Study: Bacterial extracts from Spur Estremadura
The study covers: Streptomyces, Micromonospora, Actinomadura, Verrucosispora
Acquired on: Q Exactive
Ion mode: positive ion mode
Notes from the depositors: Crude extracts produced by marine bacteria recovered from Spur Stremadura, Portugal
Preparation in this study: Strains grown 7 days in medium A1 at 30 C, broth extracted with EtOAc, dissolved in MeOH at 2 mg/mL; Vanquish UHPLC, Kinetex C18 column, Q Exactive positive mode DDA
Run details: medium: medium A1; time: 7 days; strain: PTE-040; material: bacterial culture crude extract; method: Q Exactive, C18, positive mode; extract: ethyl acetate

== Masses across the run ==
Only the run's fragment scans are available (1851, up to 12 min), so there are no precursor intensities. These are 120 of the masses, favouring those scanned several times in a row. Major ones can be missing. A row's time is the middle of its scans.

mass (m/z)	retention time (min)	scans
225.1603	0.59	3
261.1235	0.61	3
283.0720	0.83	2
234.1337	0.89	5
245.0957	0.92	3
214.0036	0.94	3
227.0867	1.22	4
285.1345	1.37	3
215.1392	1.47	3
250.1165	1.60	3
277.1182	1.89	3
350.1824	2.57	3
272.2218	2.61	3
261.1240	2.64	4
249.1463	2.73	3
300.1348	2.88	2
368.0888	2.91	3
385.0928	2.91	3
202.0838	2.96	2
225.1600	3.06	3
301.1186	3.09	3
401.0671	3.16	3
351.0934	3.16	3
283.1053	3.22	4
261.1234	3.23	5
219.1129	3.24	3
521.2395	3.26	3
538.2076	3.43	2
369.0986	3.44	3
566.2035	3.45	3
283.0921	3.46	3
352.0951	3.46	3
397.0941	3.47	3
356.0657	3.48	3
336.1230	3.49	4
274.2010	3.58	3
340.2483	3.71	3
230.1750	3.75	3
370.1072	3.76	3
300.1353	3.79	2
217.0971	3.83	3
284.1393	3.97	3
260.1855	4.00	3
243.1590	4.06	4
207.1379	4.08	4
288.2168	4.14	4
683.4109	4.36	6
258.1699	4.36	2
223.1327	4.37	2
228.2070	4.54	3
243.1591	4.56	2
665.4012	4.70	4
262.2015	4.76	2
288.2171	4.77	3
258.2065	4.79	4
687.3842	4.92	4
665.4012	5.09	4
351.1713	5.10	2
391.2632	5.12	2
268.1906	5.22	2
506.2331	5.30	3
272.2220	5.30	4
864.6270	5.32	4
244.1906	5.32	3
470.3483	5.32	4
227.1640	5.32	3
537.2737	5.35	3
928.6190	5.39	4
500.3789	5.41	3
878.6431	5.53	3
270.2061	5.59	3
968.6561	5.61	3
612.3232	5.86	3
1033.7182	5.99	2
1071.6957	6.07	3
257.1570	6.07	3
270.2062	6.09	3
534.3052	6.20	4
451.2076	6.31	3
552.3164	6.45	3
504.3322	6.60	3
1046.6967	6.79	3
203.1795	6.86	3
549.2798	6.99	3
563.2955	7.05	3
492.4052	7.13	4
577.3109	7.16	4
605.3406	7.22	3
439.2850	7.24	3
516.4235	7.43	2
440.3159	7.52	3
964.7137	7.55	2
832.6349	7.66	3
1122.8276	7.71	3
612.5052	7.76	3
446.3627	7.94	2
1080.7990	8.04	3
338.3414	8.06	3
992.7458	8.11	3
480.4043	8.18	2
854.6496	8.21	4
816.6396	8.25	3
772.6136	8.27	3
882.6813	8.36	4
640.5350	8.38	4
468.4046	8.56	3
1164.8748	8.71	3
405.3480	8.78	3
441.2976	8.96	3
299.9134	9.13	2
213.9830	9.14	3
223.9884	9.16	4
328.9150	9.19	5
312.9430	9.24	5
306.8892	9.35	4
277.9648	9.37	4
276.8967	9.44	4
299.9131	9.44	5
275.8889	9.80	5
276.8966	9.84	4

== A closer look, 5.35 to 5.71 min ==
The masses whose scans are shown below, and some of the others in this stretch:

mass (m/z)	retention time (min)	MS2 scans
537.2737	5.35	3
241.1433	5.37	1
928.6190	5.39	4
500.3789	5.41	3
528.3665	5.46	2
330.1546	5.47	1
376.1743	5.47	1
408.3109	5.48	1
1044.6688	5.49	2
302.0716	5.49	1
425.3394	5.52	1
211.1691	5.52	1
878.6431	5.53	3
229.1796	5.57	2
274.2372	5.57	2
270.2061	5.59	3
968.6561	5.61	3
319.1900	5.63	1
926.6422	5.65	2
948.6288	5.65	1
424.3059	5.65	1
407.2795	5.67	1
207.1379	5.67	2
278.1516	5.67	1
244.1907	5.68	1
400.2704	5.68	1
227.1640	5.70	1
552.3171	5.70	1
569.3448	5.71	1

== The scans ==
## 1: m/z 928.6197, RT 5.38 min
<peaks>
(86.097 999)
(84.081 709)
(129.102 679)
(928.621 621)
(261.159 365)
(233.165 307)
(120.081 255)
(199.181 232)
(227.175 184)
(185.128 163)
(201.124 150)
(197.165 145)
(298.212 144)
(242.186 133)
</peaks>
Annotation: By mass alone: 129.102 C6H13N2O+, 120.081 C8H10N+, 86.097 C5H12N+, 84.081 C5H10N+. Often a marker: 120.081 (phenylalanine immonium), 86.097 (leucine or isoleucine immonium), 84.081 (lysine or pipecolate immonium); isomers are possible.

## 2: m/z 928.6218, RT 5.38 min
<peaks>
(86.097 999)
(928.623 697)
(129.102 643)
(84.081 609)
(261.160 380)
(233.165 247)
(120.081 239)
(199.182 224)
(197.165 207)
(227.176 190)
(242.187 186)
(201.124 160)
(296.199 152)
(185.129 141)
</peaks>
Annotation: By mass alone: 129.102 C6H13N2O+, 120.081 C8H10N+, 86.097 C5H12N+, 84.081 C5H10N+. Often a marker: 120.081 (phenylalanine immonium), 86.097 (leucine or isoleucine immonium), 84.081 (lysine or pipecolate immonium); isomers are possible.

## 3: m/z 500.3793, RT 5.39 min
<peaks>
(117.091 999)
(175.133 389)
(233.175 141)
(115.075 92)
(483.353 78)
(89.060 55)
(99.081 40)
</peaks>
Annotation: [M+NH4]+ of C24H50O9, probably PPG (8), CC(O)COC(C)COC(C)COC(C)COC(C)COC(C)COC(C)COC(C)CO. Estimated probability 0.77. Class: Organooxygen compounds.
Chance of each structure for C24H50O9 [M+NH4]+:
  PPG (8), CC(O)COC(C)COC(C)COC(C)COC(C)COC(C)COC(C)COC(C)CO 77%
  OCCCOCCCOCCCOCCCOCCCOCCCOCCCOCCCO 5%
  CC(O)COC(C)COC(C)COC(C)COCC(C)OCC(C)OCC(C)OCC(C)O 4%
  other 14%
Annotated peaks:
  m/z 89.060 C4H9O2+ (piece *COC(C)CO)
  m/z 99.081 C6H11O+
  m/z 115.075 C6H11O2+
  m/z 117.091 C6H13O2+
  m/z 175.133 C9H19O3+
  m/z 233.175 C12H25O4+
  m/z 483.353 C24H51O9+ loss of NH3

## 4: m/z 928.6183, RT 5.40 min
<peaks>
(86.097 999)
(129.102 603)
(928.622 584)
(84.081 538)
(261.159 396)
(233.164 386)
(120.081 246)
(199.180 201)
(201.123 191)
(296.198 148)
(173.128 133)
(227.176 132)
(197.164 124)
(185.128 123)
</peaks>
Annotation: By mass alone: 173.128 C8H17N2O2+, 129.102 C6H13N2O+, 120.081 C8H10N+, 86.097 C5H12N+, 84.081 C5H10N+. Often a marker: 120.081 (phenylalanine immonium), 86.097 (leucine or isoleucine immonium), 84.081 (lysine or pipecolate immonium); isomers are possible.

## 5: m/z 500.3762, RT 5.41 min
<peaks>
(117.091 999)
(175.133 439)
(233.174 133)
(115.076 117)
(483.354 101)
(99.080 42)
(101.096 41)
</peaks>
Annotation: Tentative formulas, best first: C28H54NO4S+, score 0.24. By mass alone: 117.091 C6H13O2+, 115.076 C6H11O2+.

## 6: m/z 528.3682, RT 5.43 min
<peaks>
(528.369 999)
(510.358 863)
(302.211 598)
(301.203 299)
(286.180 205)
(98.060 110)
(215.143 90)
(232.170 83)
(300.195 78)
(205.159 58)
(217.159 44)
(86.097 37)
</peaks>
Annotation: The ion is best explained as C32H50NO5+.
Annotated peaks:
  m/z 86.097 C5H12N+
  m/z 98.060 C5H8NO+
  m/z 205.159 C14H21O+
  m/z 215.143 C15H19O+
  m/z 217.159 C15H21O+
  m/z 232.170 C15H22NO+
  m/z 286.180 C18H24NO2+
  m/z 300.195 C19H26NO2+
  m/z 301.203 C19H27NO2+•
  m/z 302.211 C19H28NO2+
  m/z 510.358 C32H48NO4+ loss of H2O
  m/z 528.369 precursor

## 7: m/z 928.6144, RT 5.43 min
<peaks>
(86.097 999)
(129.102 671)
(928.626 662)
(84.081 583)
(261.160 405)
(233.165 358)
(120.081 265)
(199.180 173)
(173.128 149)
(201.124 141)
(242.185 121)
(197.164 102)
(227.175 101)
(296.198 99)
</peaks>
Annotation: By mass alone: 173.128 C8H17N2O2+, 129.102 C6H13N2O+, 120.081 C8H10N+, 86.097 C5H12N+, 84.081 C5H10N+. Often a marker: 120.081 (phenylalanine immonium), 86.097 (leucine or isoleucine immonium), 84.081 (lysine or pipecolate immonium); isomers are possible.

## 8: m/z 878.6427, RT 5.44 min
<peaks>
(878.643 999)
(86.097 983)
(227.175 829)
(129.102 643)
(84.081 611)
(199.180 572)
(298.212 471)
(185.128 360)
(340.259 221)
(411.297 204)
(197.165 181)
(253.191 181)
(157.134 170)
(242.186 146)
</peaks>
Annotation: By mass alone: 157.134 C8H17N2O+, 129.102 C6H13N2O+, 86.097 C5H12N+, 84.081 C5H10N+. Often a marker: 86.097 (leucine or isoleucine immonium), 84.081 (lysine or pipecolate immonium); isomers are possible.

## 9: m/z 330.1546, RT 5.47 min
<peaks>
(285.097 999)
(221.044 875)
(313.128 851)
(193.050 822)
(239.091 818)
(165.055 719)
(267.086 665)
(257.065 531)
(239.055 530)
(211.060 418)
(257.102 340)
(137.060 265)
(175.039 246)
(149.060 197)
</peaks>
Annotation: Tentative composition C15H24NO7+. Estimated probability 0.90.
Annotated peaks:
  m/z 137.060 C8H9O2+
  m/z 149.060 C9H9O2+
  m/z 165.055 C9H9O3+
  m/z 175.039 C10H7O3+
  m/z 211.060 C10H11O5+
  m/z 239.091 C12H15O5+ loss of C3H9NO2
  m/z 257.065 C11H13O7+ loss of C4H11N
  m/z 257.102 C12H17O6+ loss of C3H7NO
  m/z 267.086 C13H15O6+
  m/z 285.097 C13H17O7+ loss of C2H7N
  m/z 313.128 C15H21O7+ loss of NH3

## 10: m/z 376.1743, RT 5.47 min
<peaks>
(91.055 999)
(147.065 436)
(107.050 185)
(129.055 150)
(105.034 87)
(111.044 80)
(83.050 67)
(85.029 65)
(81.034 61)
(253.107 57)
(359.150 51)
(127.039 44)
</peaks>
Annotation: Ion C20H26NO6+, likely [M+NH4]+ of C20H22O6; structure open. Estimated probability 0.99.
Chance of each structure for C20H22O6 [M+NH4]+:
  OCC(O)C1OC(c2ccccc2)OC2COC(c3ccccc3)OC21 15%
  OCC1OC(c2ccccc2)OC2C(CO)OC(c3ccccc3)OC12 9%
  OCC1OC(c2ccccc2)OCC(O)C2OC(c3ccccc3)OC12 6%
  OC1COC(c2ccccc2)OCC2OC(c3ccccc3)OC2C1O 5%
  OC1COC(c2ccccc2)OC(C2COC(c3ccccc3)O2)C1O 5%
  other 60%
Annotated peaks:
  m/z 81.034 C5H5O+
  m/z 83.050 C5H7O+
  m/z 85.029 C4H5O2+
  m/z 91.055 C7H7+
  m/z 105.034 C7H5O+
  m/z 107.050 C7H7O+
  m/z 111.044 C6H7O2+
  m/z 127.039 C6H7O3+
  m/z 129.055 C6H9O3+
  m/z 147.065 C6H11O4+
  m/z 253.107 C13H17O5+
  m/z 359.150 C20H23O6+ loss of NH3

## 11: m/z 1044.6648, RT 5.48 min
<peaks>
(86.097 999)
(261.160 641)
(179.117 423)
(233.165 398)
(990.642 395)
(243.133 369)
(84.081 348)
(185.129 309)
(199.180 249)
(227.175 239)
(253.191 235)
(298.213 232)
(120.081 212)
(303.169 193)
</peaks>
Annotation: By mass alone: 120.081 C8H10N+, 86.097 C5H12N+, 84.081 C5H10N+. Often a marker: 120.081 (phenylalanine immonium), 86.097 (leucine or isoleucine immonium), 84.081 (lysine or pipecolate immonium); isomers are possible.

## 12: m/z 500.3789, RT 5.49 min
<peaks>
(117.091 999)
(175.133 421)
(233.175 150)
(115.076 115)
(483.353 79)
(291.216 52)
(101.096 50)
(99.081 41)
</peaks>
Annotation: [M+NH4]+ of C24H50O9, probably PPG (8), CC(O)COC(C)COC(C)COC(C)COC(C)COC(C)COC(C)COC(C)CO. Estimated probability 0.77. Class: Organooxygen compounds.
Chance of each structure for C24H50O9 [M+NH4]+:
  PPG (8), CC(O)COC(C)COC(C)COC(C)COC(C)COC(C)COC(C)COC(C)CO 77%
  OCCCOCCCOCCCOCCCOCCCOCCCOCCCOCCCO 5%
  CC(O)COC(C)COC(C)COC(C)COCC(C)OCC(C)OCC(C)OCC(C)O 4%
  other 14%
Annotated peaks:
  m/z 99.081 C6H11O+
  m/z 101.096 C6H13O+
  m/z 115.076 C6H11O2+
  m/z 117.091 C6H13O2+
  m/z 175.133 C9H19O3+
  m/z 233.175 C12H25O4+
  m/z 483.353 C24H51O9+ loss of NH3

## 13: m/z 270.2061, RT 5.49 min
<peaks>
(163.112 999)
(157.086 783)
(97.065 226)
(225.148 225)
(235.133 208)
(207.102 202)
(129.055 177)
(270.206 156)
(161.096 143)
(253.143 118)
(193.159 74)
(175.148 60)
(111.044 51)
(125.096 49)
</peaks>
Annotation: Composition C15H28NO3+; not identified further. A better scan would help confirm this. Much of the strong signal is not assigned to this ion.

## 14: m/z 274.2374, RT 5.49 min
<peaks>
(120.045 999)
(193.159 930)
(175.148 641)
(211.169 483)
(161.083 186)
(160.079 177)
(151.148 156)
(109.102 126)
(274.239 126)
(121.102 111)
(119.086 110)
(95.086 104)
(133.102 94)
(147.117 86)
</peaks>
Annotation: Ion C15H32NO3+, likely [M+NH4]+ of C15H28O3; structure open. Estimated probability 0.75.
Chance of each structure for C15H28O3 [M+NH4]+:
  CCOC(=O)CCCCCCCCCCC(C)=O (in silico) 12%
  other 88%
Annotated peaks:
  m/z 95.086 C7H11+
  m/z 109.102 C8H13+
  m/z 119.086 C9H11+
  m/z 121.102 C9H13+
  m/z 133.102 C10H13+
  m/z 147.117 C11H15+
  m/z 175.148 C13H19+
  m/z 193.159 C13H21O+
  m/z 211.169 C13H23O2+
  m/z 274.239 precursor

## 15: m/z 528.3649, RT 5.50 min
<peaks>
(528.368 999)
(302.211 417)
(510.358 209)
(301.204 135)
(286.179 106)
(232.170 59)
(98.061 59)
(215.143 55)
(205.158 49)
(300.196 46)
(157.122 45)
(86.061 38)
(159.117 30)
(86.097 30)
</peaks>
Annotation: By mass alone: 159.117 C12H15+, 157.122 C9H17O2+, 98.061 C5H8NO+, 86.097 C5H12N+.

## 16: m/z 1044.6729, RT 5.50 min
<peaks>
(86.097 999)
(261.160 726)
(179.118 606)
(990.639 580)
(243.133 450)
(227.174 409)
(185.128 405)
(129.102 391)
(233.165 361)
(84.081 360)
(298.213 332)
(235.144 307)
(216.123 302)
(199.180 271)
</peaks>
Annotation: Losses from the precursor: 3 H2O to 990.639. By mass alone: 129.102 C6H13N2O+, 86.097 C5H12N+, 84.081 C5H10N+. Often a marker: 86.097 (leucine or isoleucine immonium), 84.081 (lysine or pipecolate immonium); isomers are possible.

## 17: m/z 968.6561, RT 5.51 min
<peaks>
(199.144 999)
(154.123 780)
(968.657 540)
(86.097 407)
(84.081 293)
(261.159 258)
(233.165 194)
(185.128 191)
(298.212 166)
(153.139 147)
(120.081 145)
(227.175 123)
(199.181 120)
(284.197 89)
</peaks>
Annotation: By mass alone: 154.123 C9H16NO+, 153.139 C9H17N2+, 120.081 C8H10N+, 86.097 C5H12N+. Often a marker: 86.097 (leucine or isoleucine immonium); isomers are possible.

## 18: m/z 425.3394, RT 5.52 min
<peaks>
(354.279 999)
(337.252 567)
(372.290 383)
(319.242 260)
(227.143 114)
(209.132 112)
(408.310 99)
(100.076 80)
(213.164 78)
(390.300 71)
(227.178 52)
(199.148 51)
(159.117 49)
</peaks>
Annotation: [M+NH4]+ of C24H41NO4; best candidate, uncertain: CC(CCC(N)=O)C1CCC2C3C(O)CC4CC(O)CCC4(C)C3CC(O)C12C. Estimated probability 0.57.
Chance of each structure for C24H41NO4 [M+NH4]+:
  CC(CCC(N)=O)C1CCC2C3C(O)CC4CC(O)CCC4(C)C3CC(O)C12C 57%
  other 43%
Annotated peaks:
  m/z 100.076 C5H10NO+
  m/z 159.117 C12H15+
  m/z 199.148 C15H19+
  m/z 209.132 C16H17+
  m/z 213.164 C16H21+
  m/z 227.143 C16H19O+
  m/z 354.279 C24H36NO+
  m/z 372.290 C24H38NO2+ loss of 2 H2O + NH3
  m/z 390.300 C24H40NO3+ loss of H2O + NH3
  m/z 408.310 C24H42NO4+ loss of NH3

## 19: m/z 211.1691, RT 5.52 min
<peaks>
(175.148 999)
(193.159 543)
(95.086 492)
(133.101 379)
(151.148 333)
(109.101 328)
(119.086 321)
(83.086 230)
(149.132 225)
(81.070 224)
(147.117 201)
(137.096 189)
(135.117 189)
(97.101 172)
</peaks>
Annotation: Level 3: related to the [M+H-H2O]+ ion of 3-hydroxylauric acid, CCCCCCCCCC(O)CC(=O)O, with +C (+12.0000 Da). Ion formula C13H23O2+. The link is tentative.
Annotated peaks:
  m/z 81.070 C6H9+
  m/z 83.086 C6H11+
  m/z 95.086 C7H11+
  m/z 97.101 C7H13+
  m/z 109.101 C8H13+
  m/z 133.101 C10H13+
  m/z 135.117 C10H15+ loss of C3H8O2
  m/z 137.096 C9H13O+ loss of C4H10O
  m/z 147.117 C11H15+
  m/z 149.132 C11H17+ loss of C2H6O2
  m/z 151.148 C11H19+ loss of C2H4O2
  m/z 175.148 C13H19+ loss of 2 H2O
  m/z 193.159 C13H21O+ loss of H2O

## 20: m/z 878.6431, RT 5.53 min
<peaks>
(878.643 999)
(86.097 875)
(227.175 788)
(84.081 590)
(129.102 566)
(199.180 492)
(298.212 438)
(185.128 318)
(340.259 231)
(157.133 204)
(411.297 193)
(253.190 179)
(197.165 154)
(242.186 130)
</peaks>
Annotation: By mass alone: 157.133 C8H17N2O+, 129.102 C6H13N2O+, 86.097 C5H12N+, 84.081 C5H10N+. Often a marker: 86.097 (leucine or isoleucine immonium), 84.081 (lysine or pipecolate immonium); isomers are possible.

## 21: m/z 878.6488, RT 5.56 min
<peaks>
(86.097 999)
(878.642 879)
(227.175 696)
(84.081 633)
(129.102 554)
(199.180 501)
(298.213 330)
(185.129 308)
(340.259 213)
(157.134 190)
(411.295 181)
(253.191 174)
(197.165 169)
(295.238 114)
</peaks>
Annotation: By mass alone: 157.134 C8H17N2O+, 129.102 C6H13N2O+, 86.097 C5H12N+, 84.081 C5H10N+. Often a marker: 86.097 (leucine or isoleucine immonium), 84.081 (lysine or pipecolate immonium); isomers are possible.

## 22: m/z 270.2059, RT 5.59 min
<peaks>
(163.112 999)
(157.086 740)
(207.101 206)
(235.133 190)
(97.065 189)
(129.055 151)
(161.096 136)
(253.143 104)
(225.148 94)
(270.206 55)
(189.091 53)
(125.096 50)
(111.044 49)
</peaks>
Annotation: Tentative composition C15H28NO3+. A better scan would help confirm this. Much of the strong signal is not assigned to this ion.

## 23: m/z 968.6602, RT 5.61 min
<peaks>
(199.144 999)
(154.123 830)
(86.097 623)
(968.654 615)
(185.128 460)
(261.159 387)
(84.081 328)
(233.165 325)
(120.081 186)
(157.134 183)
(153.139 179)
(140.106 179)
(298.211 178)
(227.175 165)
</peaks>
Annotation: By mass alone: 157.134 C8H17N2O+, 154.123 C9H16NO+, 153.139 C9H17N2+, 120.081 C8H10N+, 86.097 C5H12N+, 84.081 C5H10N+. Often a marker: 120.081 (phenylalanine immonium), 86.097 (leucine or isoleucine immonium), 84.081 (lysine or pipecolate immonium); isomers are possible.

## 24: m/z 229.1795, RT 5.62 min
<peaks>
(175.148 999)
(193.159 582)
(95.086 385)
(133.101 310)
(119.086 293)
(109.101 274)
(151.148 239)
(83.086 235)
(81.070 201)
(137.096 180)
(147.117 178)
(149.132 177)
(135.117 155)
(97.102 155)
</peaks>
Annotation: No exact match. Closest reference: 3-hydroxylauric acid, CCCCCCCCCC(O)CC(=O)O ([M+H]+ 217.1798), shifted by +12.0000 (+C). Formula C13H24O3, [M+H]+. Treat the relationship as a lead only.
Annotated peaks:
  m/z 81.070 C6H9+
  m/z 83.086 C6H11+
  m/z 95.086 C7H11+
  m/z 97.102 C7H13+
  m/z 109.101 C8H13+
  m/z 119.086 C9H11+
  m/z 133.101 C10H13+
  m/z 135.117 C10H15+
  m/z 147.117 C11H15+
  m/z 149.132 C11H17+
  m/z 151.148 C11H19+ loss of C2H6O3
  m/z 175.148 C13H19+ loss of 3 H2O
  m/z 193.159 C13H21O+ loss of 2 H2O

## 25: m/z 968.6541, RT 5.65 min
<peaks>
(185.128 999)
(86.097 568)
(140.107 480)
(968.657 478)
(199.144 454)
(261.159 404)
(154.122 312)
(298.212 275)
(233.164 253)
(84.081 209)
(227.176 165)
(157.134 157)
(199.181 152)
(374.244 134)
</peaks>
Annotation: By mass alone: 157.134 C8H17N2O+, 154.122 C9H16NO+, 140.107 C8H14NO+, 86.097 C5H12N+, 84.081 C5H10N+. Often a marker: 86.097 (leucine or isoleucine immonium), 84.081 (lysine or pipecolate immonium); isomers are possible.

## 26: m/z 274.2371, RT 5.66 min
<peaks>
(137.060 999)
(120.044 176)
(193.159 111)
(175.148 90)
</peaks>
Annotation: Tentative composition C15H32NO3+. A better scan would help confirm this.

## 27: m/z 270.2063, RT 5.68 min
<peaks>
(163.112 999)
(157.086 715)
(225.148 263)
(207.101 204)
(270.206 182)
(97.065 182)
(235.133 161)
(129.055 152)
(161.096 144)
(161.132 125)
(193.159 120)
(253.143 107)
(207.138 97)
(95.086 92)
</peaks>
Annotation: Composition C15H28NO3+; not identified further. A better scan would help confirm this.

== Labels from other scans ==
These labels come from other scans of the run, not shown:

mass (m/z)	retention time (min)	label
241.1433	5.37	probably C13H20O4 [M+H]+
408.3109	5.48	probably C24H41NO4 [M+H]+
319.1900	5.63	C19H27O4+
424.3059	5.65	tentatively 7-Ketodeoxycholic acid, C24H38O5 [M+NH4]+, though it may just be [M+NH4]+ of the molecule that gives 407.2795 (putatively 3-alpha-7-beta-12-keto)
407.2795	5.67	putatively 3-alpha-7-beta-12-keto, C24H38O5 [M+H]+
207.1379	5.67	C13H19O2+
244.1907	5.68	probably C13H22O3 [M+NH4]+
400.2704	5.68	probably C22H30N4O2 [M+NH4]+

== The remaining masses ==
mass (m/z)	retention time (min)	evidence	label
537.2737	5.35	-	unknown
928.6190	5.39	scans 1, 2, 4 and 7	unknown
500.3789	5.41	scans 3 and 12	likely PPG (8), C24H50O9 [M+NH4]+, usually a lab contaminant
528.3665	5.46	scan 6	C32H50NO5+
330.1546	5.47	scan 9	tentatively C15H24NO7+
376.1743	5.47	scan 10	probably C20H22O6 [M+NH4]+
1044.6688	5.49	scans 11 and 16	unknown
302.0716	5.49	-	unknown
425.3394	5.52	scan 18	tentatively CC(CCC(N)=O)C1CCC2C3C(O)CC4CC(O)CCC4(C)C3CC(O)C12C, C24H41NO4 [M+NH4]+
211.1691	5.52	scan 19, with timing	probably [M+H-H2O]+ of the molecule that gives 229.1796 (C13H24O3)
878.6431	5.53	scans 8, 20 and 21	unknown
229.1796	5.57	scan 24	probably C13H24O3 [M+H]+
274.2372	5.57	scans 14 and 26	probably C15H28O3 [M+NH4]+
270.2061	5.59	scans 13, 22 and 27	probably C15H28NO3+ (the spectrum may be mixed)
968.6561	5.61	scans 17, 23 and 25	unknown
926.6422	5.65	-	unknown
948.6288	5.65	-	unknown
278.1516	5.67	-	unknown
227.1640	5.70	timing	probably [M+H]+ of the molecule that gives 244.1907 (C13H22O3)
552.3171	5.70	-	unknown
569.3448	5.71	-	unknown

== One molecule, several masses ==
- At 5.57 min, 2 masses probably come from one molecule, C13H24O3: 229.1796 [M+H]+ and 211.1691 [M+H-H2O]+.
- At 5.68 min, 2 masses probably come from one molecule, C13H22O3: 244.1907 [M+NH4]+ and 227.1640 [M+H]+.